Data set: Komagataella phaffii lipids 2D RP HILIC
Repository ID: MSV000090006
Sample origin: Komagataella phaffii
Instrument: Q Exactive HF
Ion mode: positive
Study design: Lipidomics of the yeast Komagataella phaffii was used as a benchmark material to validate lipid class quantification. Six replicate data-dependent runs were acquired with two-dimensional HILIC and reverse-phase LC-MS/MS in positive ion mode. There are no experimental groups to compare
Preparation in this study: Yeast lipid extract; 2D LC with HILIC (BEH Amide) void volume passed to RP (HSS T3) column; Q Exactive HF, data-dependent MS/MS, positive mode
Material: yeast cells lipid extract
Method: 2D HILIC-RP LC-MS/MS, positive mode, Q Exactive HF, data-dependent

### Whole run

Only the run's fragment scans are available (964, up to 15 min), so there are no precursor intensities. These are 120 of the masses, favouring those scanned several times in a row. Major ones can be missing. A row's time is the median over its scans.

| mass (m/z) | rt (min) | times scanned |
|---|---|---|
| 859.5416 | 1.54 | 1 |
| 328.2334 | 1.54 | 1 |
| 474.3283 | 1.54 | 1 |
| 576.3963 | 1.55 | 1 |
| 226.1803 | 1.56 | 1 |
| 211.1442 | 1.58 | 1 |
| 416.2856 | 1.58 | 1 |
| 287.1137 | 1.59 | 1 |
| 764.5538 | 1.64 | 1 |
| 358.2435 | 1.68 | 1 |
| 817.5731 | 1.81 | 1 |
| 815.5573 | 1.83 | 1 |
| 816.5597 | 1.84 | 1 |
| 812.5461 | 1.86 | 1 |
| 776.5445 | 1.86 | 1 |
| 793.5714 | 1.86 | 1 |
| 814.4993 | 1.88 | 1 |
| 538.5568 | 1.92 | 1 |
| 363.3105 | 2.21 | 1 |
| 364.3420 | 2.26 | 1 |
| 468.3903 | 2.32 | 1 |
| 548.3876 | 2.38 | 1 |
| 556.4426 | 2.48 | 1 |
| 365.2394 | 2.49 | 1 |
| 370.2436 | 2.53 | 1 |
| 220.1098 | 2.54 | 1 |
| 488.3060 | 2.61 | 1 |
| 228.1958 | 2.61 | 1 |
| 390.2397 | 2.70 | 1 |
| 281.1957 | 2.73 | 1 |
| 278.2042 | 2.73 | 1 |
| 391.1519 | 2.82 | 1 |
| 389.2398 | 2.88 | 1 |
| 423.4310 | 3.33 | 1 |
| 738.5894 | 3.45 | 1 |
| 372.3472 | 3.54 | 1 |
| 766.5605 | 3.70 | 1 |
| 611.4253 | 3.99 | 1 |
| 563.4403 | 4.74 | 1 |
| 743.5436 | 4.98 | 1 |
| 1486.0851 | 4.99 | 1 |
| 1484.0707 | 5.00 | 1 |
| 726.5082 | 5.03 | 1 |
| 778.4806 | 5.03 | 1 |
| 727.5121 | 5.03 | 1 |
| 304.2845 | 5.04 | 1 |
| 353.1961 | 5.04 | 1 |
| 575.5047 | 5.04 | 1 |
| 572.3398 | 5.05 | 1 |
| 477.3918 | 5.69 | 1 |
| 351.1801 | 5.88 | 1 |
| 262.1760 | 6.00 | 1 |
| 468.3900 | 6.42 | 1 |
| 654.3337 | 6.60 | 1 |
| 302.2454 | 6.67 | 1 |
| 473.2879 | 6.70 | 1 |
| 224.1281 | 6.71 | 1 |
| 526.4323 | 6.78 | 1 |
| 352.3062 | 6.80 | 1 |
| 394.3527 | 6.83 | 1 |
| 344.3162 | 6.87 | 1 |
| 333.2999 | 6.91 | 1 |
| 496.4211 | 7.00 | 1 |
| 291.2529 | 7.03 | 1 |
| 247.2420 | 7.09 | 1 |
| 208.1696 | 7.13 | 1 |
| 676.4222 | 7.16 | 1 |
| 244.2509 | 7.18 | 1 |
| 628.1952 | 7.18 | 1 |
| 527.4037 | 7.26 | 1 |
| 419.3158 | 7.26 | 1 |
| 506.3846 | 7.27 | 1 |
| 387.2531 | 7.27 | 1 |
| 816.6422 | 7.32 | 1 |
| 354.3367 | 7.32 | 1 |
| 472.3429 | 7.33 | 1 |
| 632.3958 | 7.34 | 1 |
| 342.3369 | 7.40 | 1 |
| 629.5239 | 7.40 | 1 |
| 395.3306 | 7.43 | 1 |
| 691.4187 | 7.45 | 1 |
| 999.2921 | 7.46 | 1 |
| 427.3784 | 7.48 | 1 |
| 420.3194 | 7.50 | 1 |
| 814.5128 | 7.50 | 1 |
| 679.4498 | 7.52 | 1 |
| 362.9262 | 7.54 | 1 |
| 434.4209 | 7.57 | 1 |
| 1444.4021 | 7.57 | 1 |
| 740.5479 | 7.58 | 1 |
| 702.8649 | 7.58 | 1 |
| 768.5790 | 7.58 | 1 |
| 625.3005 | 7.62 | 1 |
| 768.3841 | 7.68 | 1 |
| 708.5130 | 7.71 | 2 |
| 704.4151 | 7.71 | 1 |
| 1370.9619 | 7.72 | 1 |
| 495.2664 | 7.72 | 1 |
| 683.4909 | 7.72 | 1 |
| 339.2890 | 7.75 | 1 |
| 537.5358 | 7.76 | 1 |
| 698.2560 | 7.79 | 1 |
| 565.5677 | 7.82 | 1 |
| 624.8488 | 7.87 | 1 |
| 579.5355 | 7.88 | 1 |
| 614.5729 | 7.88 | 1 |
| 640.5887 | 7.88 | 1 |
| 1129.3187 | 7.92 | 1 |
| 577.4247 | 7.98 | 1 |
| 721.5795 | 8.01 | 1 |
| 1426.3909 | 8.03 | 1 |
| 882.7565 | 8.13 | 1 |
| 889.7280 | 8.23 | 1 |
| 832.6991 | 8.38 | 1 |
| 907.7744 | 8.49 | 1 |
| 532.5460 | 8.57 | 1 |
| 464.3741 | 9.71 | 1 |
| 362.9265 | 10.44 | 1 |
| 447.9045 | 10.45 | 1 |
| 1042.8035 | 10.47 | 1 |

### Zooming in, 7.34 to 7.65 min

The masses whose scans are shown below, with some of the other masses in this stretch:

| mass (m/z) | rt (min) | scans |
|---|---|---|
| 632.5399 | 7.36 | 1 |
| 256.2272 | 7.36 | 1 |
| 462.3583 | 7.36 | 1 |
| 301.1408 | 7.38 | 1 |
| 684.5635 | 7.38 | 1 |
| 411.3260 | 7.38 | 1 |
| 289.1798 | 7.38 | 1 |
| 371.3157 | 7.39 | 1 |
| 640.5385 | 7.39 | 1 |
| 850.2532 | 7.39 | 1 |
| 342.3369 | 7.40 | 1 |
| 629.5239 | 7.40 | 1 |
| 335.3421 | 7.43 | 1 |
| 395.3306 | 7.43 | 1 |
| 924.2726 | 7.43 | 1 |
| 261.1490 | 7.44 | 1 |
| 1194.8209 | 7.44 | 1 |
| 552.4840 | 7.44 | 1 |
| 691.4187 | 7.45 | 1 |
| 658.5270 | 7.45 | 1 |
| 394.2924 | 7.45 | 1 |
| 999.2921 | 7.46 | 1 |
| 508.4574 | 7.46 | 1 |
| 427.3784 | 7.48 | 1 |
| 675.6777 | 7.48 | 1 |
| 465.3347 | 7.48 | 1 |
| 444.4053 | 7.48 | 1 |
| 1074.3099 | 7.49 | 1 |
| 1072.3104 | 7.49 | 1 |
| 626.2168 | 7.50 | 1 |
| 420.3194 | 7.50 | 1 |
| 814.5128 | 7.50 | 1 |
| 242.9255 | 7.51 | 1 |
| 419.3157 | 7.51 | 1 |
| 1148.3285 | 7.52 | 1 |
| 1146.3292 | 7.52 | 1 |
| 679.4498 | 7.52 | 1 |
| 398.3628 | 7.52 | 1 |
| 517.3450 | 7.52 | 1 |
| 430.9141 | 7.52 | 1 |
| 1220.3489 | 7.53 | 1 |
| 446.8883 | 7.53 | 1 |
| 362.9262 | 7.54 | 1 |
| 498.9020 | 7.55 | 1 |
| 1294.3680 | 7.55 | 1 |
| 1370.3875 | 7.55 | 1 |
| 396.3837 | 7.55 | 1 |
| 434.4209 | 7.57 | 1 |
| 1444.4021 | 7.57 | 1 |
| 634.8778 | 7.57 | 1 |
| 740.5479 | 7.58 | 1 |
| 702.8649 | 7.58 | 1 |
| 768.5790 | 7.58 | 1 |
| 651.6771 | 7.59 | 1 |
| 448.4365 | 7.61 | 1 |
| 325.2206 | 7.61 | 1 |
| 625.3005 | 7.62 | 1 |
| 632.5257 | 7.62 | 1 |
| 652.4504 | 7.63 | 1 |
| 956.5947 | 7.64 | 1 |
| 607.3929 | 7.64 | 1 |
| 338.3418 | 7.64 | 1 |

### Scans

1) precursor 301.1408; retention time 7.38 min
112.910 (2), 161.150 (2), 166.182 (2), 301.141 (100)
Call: Tentative composition C16H22NaO4+.

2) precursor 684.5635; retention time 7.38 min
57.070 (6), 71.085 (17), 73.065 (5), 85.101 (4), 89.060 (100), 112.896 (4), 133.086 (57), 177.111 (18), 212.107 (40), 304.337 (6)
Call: The ion is C36H78NO10+. (p = 0.99). Class: Organooxygen compounds.
Peaks:
  212.107: C14H14NO+
  85.101: C6H13+
  73.065: C4H9O+
  71.085: C5H11+
  57.070: C4H9+

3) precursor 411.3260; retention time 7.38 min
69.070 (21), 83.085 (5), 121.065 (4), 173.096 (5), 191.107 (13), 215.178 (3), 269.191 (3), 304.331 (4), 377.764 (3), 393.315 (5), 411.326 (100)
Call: The ion is C28H43O2+. (p = 1.00).
Peaks:
  411.326: C28H43O2+ (precursor)
  393.315: C28H41O+ loss of H2O
  269.191: C19H25O+
  191.107: C12H15O2+
  173.096: C12H13O+
  121.065: C8H9O+
  83.085: C6H11+
  69.070: C5H9+

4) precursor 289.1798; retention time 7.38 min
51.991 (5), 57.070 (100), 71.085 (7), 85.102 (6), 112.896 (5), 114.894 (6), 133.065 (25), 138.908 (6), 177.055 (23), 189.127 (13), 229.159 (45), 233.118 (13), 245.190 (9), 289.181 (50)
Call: The ion is C18H25O3+. (p = 0.98).
Peaks:
  289.181: C18H25O3+ (precursor)
  245.190: C17H25O+ loss of CO2
  233.118: C14H17O3+ loss of C4H8
  229.159: C16H21O+ loss of C2H4O2
  189.127: C13H17O+
  177.055: C10H9O3+
  133.065: C9H9O+
  85.102: C6H13+
  71.085: C5H11+
  57.070: C4H9+

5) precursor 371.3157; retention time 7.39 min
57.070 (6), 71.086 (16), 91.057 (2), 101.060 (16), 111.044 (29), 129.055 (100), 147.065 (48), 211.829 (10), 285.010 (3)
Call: Putatively Di(2-ethylhexyl) adipate (C22H42O4, [M+H]+): C(OC(=O)CCCCC(=O)OCC(CC)CCCC)C(CC)CCCC. (Lipids and lipid-like molecules > Fatty Acyls).
Peaks:
  147.065: C6H11O4+
  129.055: C6H9O3+
  111.044: C6H7O2+
  101.060: C5H9O2+
  71.086: C5H11+
  57.070: C4H9+

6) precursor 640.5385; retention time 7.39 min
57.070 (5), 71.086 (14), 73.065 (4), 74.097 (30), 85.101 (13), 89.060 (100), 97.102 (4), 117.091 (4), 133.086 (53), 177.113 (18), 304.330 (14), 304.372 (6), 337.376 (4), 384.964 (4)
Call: The ion is C34H74NO9+. (p = 0.98). Class: Organooxygen compounds.
Peaks:
  97.102: C7H13+
  85.101: C6H13+
  73.065: C4H9O+
  71.086: C5H11+
  57.070: C4H9+

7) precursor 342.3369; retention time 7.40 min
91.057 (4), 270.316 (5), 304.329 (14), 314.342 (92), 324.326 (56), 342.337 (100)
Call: Ion C21H44NO2+, likely [M+H]+ of C21H43NO2; structure open. (p = 0.88).
Peaks:
  342.337: C21H44NO2+ (precursor)
  324.326: C21H42NO+ loss of H2O
  314.342: C20H44NO+ loss of CO
  270.316: C18H40N+ loss of C3H4O2

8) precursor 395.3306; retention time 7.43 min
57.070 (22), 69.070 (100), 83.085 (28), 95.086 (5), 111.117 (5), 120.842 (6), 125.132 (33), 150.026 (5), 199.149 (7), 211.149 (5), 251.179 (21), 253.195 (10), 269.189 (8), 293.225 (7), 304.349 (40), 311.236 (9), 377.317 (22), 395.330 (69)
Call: Ion C28H43O+, likely [M+H]+ of C28H42O; structure open. (p = 0.73). Class: Steroids and steroid derivatives.
Chance of each structure:
  CC(C)C(C)C=CC(C)C1CC=C2C3=C(CCC21C)C1(C)CCC(O)CC1=CC3 as [M+H]+, p=34%
  Cerevisterol, CC(C)C(C)C=CC(C)C1CCC2C3=CC(O)C4(O)CC(O)CCC4(C)C3CCC21C as [M+H-2H2O]+, p=14%
  not listed, p=52%
Peaks:
  395.330: C28H43O+ (precursor)
  311.236: C22H31O+ loss of C6H12
  269.189: C19H25O+
  253.195: C19H25+
  251.179: C19H23+
  211.149: C16H19+
  199.149: C15H19+
  125.132: C9H17+
  111.117: C8H15+
  95.086: C7H11+
  83.085: C6H11+
  69.070: C5H9+
  57.070: C4H9+

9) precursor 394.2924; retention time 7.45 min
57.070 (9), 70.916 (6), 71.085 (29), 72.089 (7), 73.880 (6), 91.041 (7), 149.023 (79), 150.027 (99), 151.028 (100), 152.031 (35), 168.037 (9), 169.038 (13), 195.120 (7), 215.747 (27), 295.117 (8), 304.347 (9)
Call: By mass alone: 71.085 C5H11+, 57.070 C4H9+.

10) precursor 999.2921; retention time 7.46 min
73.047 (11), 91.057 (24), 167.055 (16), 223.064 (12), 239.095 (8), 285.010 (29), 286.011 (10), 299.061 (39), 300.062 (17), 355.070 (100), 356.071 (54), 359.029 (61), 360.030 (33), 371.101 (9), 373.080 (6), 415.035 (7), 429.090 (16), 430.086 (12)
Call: Reads as siloxane background ion. (p = 0.95)

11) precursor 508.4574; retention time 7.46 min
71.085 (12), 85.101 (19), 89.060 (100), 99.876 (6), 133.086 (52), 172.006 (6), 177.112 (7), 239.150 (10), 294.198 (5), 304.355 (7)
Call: Ion C28H62NO6+, likely [M+NH4]+ of C28H58O6; structure open. (p = 0.89). Class: Organooxygen compounds.
Chance of each structure for C28H58O6 [M+NH4]+:
  2-[2-[2-[2-(2-octadecoxyethoxy)ethoxy]ethoxy]ethoxy]ethanol, CCCCCCCCCCCCCCCCCCOCCOCCOCCOCCOCCO, p=49%
  not listed, p=51%
Peaks:
  239.150: C10H23O6+
  85.101: C6H13+
  71.085: C5H11+

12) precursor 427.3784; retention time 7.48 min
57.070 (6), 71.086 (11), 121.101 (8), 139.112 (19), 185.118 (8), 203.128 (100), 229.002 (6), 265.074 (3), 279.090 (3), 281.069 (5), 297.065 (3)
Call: Ion C26H51O4+, likely [M+H]+ of C26H50O4; structure open. (p = 0.99). Class: Fatty Acyls.
Chance of each structure for C26H50O4 [M+H]+:
  Dioctyl sebacate, CCCCCCCCOC(=O)CCCCCCCCC(=O)OCCCCCCCC, p=23%
  bis (2ethylhexyl) sebacate, CCCCC(CC)COC(=O)CCCCCCCCC(=O)OCC(CC)CCCC, p=17%
  bis(2,2,4-trimethylpentyl) decanedioate, CC(C)CC(C)(C)COC(=O)CCCCCCCCC(=O)OCC(C)(C)CC(C)C, p=6%
  bis(6-methylheptyl) decanedioate, CC(C)CCCCCOC(=O)CCCCCCCCC(=O)OCCCCCC(C)C, p=5%
  bis(2-propylpentyl) decanedioate, CCCC(CCC)COC(=O)CCCCCCCCC(=O)OCC(CCC)CCC, p=3%
  not listed, p=46%
Peaks:
  203.128: C10H19O4+
  185.118: C10H17O3+
  139.112: C9H15O+
  121.101: C9H13+
  71.086: C5H11+
  57.070: C4H9+

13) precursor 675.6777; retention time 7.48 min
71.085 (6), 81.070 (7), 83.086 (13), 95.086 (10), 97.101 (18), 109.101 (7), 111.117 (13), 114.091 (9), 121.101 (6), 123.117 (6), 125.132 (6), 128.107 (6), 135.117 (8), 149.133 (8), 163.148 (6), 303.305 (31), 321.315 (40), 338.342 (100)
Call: The ion is C44H87N2O2+. (p = 0.99). Class: Fatty Acyls.
Peaks:
  338.342: C22H44NO+
  321.315: C22H41O+
  303.305: C22H39+
  163.148: C12H19+
  149.133: C11H17+
  135.117: C10H15+
  128.107: C7H14NO+
  125.132: C9H17+
  123.117: C9H15+
  121.101: C9H13+
  114.091: C6H12NO+
  111.117: C8H15+
  109.101: C8H13+
  97.101: C7H13+
  95.086: C7H11+
  83.086: C6H11+
  81.070: C6H9+
  71.085: C5H11+

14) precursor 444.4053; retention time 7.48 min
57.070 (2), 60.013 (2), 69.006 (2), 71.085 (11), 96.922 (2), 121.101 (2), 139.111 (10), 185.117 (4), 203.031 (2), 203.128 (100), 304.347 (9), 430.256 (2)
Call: Elutes with scan 12, and the two masses fit one molecule, C26H50O4, as [M+H]+ there and [M+NH4]+ here. That would make the ion C26H54NO4+.
Chance of each structure for C26H50O4 [M+NH4]+:
  Dioctyl sebacate, CCCCCCCCOC(=O)CCCCCCCCC(=O)OCCCCCCCC, p=13%
  bis(2,2,4-trimethylpentyl) decanedioate, CC(C)CC(C)(C)COC(=O)CCCCCCCCC(=O)OCC(C)(C)CC(C)C, p=7%
  bis(6-methylheptyl) decanedioate, CC(C)CCCCCOC(=O)CCCCCCCCC(=O)OCCCCCC(C)C, p=6%
  bis (2ethylhexyl) sebacate, CCCCC(CC)COC(=O)CCCCCCCCC(=O)OCC(CC)CCCC, p=6%
  bis(2-propylpentyl) decanedioate, CCCC(CCC)COC(=O)CCCCCCCCC(=O)OCC(CCC)CCC, p=3%
  not listed, p=65%
Peaks:
  203.128: C10H19O4+
  139.111: C9H15O+
  71.085: C5H11+

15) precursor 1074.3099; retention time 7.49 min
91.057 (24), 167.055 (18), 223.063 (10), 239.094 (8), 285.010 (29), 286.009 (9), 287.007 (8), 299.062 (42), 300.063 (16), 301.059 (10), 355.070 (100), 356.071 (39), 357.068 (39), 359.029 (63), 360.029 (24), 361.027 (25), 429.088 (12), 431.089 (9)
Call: Reads as siloxane background ion. (p = 0.95)

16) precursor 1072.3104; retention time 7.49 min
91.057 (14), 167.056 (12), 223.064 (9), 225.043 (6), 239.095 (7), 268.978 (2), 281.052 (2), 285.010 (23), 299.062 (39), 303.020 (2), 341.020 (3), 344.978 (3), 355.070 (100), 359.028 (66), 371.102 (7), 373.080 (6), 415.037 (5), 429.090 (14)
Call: Reads as siloxane background ion. (p = 0.95)

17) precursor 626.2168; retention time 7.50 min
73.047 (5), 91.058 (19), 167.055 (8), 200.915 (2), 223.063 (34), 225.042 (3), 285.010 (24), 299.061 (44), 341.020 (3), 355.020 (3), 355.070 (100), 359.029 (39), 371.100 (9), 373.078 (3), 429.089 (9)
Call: Reads as siloxane background ion. (p = 0.95)

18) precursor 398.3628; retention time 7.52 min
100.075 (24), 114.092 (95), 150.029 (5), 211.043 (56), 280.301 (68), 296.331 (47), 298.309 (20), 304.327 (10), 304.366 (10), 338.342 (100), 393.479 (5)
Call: Ion C24H48NO3+, likely [M+H]+ of C24H47NO3; structure open. (p = 0.90). Class: Carboxylic acids and derivatives.
Peaks:
  338.342: C22H44NO+ loss of C2H4O2
  298.309: C19H40NO+
  296.331: C20H42N+
  280.301: C19H38N+
  114.092: C6H12NO+
  100.075: C5H10NO+

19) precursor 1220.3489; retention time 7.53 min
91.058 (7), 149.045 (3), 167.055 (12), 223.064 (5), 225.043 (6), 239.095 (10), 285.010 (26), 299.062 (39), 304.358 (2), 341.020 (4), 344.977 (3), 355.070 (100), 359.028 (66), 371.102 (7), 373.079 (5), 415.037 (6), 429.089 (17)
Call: Reads as siloxane background ion. (p = 0.95)

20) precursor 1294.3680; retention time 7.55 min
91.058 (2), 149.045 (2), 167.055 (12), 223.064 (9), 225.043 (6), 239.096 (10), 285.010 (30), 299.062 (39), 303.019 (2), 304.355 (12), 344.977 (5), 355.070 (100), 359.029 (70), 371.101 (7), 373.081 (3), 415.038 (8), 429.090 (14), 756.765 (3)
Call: Reads as siloxane background ion. (p = 0.95)

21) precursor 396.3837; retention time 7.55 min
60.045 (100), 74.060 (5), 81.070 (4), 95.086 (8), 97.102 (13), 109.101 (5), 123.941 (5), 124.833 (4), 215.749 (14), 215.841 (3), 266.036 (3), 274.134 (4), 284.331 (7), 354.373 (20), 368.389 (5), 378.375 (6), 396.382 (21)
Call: Tentative composition C25H50NO2+. (p = 0.82).
Peaks:
  396.382: C25H50NO2+ (precursor)
  378.375: C25H48NO+ loss of H2O
  368.389: C24H50NO+ loss of CO
  354.373: C23H48NO+ loss of C2H2O
  284.331: C19H42N+
  109.101: C8H13+
  97.102: C7H13+
  95.086: C7H11+
  74.060: C3H8NO+
  60.045: C2H6NO+

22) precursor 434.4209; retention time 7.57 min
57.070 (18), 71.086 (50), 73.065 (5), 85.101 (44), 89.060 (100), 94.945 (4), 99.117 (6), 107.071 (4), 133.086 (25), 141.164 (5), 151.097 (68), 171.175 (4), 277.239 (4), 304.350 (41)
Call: Ion C25H56NO4+, likely [M+NH4]+ of C25H52O4; structure open. (p = 0.98). Class: Organooxygen compounds.
Chance of each structure for C25H52O4 [M+NH4]+:
  2-[2-(2-nonadecoxyethoxy)ethoxy]ethanol, CCCCCCCCCCCCCCCCCCCOCCOCCOCCO, p=19%
  CCCCCCCCCCOCCOCCOCCOCCCCCCCCC (in silico), p=12%
  not listed, p=69%
Peaks:
  277.239: C15H33O4+
  151.097: C6H15O4+
  141.164: C10H21+
  99.117: C7H15+
  85.101: C6H13+
  73.065: C4H9O+
  71.086: C5H11+
  57.070: C4H9+

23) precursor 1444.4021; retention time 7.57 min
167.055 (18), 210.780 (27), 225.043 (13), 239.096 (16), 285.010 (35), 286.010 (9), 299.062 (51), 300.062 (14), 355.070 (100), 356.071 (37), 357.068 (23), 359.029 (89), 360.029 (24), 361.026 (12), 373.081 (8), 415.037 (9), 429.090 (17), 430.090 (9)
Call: Reads as siloxane background ion. (p = 0.95)

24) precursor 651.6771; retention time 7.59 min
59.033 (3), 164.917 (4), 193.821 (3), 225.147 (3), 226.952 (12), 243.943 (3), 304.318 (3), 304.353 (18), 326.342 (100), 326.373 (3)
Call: Tentative composition C42H87N2O2+. (p = 0.51).
Peaks:
  326.342: C21H44NO+

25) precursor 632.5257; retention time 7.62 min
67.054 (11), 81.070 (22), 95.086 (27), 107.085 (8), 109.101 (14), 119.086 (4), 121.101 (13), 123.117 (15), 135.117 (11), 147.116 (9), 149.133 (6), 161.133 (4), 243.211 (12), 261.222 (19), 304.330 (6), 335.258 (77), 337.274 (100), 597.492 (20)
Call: Fragments are those of a diacylglycerol. Mass fits DG 18:2_18:3, C39H66O5, as [M+NH4]+.
Peaks:
  337.274: C21H37O3+
  335.258: C21H35O3+
  261.222: C18H29O+
  243.211: C18H27+
  161.133: C12H17+
  149.133: C11H17+
  147.116: C11H15+
  135.117: C10H15+
  123.117: C9H15+
  121.101: C9H13+
  119.086: C9H11+
  109.101: C8H13+
  107.085: C8H11+
  95.086: C7H11+
  81.070: C6H9+
  67.054: C5H7+

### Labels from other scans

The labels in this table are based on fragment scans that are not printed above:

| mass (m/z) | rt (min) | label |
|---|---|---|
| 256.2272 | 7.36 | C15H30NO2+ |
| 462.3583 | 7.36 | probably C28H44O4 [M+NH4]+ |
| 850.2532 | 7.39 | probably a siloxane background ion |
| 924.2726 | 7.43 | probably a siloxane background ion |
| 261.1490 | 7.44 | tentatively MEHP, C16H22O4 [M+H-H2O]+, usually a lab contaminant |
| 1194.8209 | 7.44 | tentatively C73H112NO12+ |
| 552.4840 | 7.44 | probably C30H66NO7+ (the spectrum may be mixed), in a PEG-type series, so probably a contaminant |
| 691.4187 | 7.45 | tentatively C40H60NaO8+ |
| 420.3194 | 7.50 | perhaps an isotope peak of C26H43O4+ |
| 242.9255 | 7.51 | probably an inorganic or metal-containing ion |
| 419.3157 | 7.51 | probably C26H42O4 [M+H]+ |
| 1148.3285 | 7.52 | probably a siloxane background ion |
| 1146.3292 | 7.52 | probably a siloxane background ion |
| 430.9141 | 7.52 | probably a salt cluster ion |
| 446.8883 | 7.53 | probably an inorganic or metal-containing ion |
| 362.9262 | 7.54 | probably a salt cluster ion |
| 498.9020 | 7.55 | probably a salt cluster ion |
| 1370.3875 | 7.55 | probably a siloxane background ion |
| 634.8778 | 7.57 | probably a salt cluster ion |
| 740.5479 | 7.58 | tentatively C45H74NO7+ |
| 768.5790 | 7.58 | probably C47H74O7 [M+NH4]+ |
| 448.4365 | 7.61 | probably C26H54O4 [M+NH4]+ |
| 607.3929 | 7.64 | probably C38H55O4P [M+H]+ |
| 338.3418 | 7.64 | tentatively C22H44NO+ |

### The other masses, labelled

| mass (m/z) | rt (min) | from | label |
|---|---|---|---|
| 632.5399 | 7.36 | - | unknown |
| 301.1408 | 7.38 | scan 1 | tentatively C16H22NaO4+ |
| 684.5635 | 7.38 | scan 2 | C36H78NO10+, in a PEG-type series, so probably a contaminant |
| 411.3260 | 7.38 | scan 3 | C28H43O2+ |
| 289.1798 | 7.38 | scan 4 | C18H25O3+ |
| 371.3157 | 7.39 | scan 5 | putatively Di(2-ethylhexyl) adipate, C22H42O4 [M+H]+, usually a lab contaminant |
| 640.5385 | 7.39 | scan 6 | C34H74NO9+, in a PEG-type series, so probably a contaminant |
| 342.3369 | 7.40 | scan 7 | probably C21H43NO2 [M+H]+ |
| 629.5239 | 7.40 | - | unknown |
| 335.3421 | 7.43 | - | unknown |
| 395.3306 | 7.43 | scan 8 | probably C28H42O [M+H]+ |
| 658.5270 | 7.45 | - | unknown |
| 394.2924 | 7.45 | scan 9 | unknown |
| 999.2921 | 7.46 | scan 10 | probably a siloxane background ion |
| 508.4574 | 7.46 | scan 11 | probably C28H58O6 [M+NH4]+, in a PEG-type series, so probably a contaminant |
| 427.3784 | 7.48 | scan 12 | probably C26H50O4 [M+H]+ |
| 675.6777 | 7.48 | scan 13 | C44H87N2O2+ |
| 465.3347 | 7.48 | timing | probably [M+K]+ of the molecule that gives 427.3784 (C26H50O4) |
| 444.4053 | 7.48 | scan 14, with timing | probably [M+NH4]+ of the molecule that gives 427.3784 (C26H50O4) |
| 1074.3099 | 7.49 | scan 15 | probably a siloxane background ion |
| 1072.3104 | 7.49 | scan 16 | probably a siloxane background ion |
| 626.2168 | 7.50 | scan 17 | probably a siloxane background ion |
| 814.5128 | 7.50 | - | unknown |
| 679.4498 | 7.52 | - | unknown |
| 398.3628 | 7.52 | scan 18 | probably C24H47NO3 [M+H]+ |
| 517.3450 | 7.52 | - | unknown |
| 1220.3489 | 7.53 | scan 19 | probably a siloxane background ion |
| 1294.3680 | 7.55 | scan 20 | probably a siloxane background ion |
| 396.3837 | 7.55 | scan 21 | tentatively C25H50NO2+ |
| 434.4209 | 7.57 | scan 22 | probably C25H52O4 [M+NH4]+ |
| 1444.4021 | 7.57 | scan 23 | probably a siloxane background ion |
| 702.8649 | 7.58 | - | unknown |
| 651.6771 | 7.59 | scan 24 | tentatively C42H87N2O2+ |
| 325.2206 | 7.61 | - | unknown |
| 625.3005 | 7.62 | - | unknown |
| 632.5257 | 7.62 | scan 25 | DG 18:2_18:3, C39H66O5 [M+NH4]+ |
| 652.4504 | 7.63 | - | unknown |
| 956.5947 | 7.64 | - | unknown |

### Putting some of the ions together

- At 7.48 min, 3 masses probably come from one molecule, C26H50O4: 427.3784 [M+H]+, 444.4053 [M+NH4]+ and 465.3347 [M+K]+.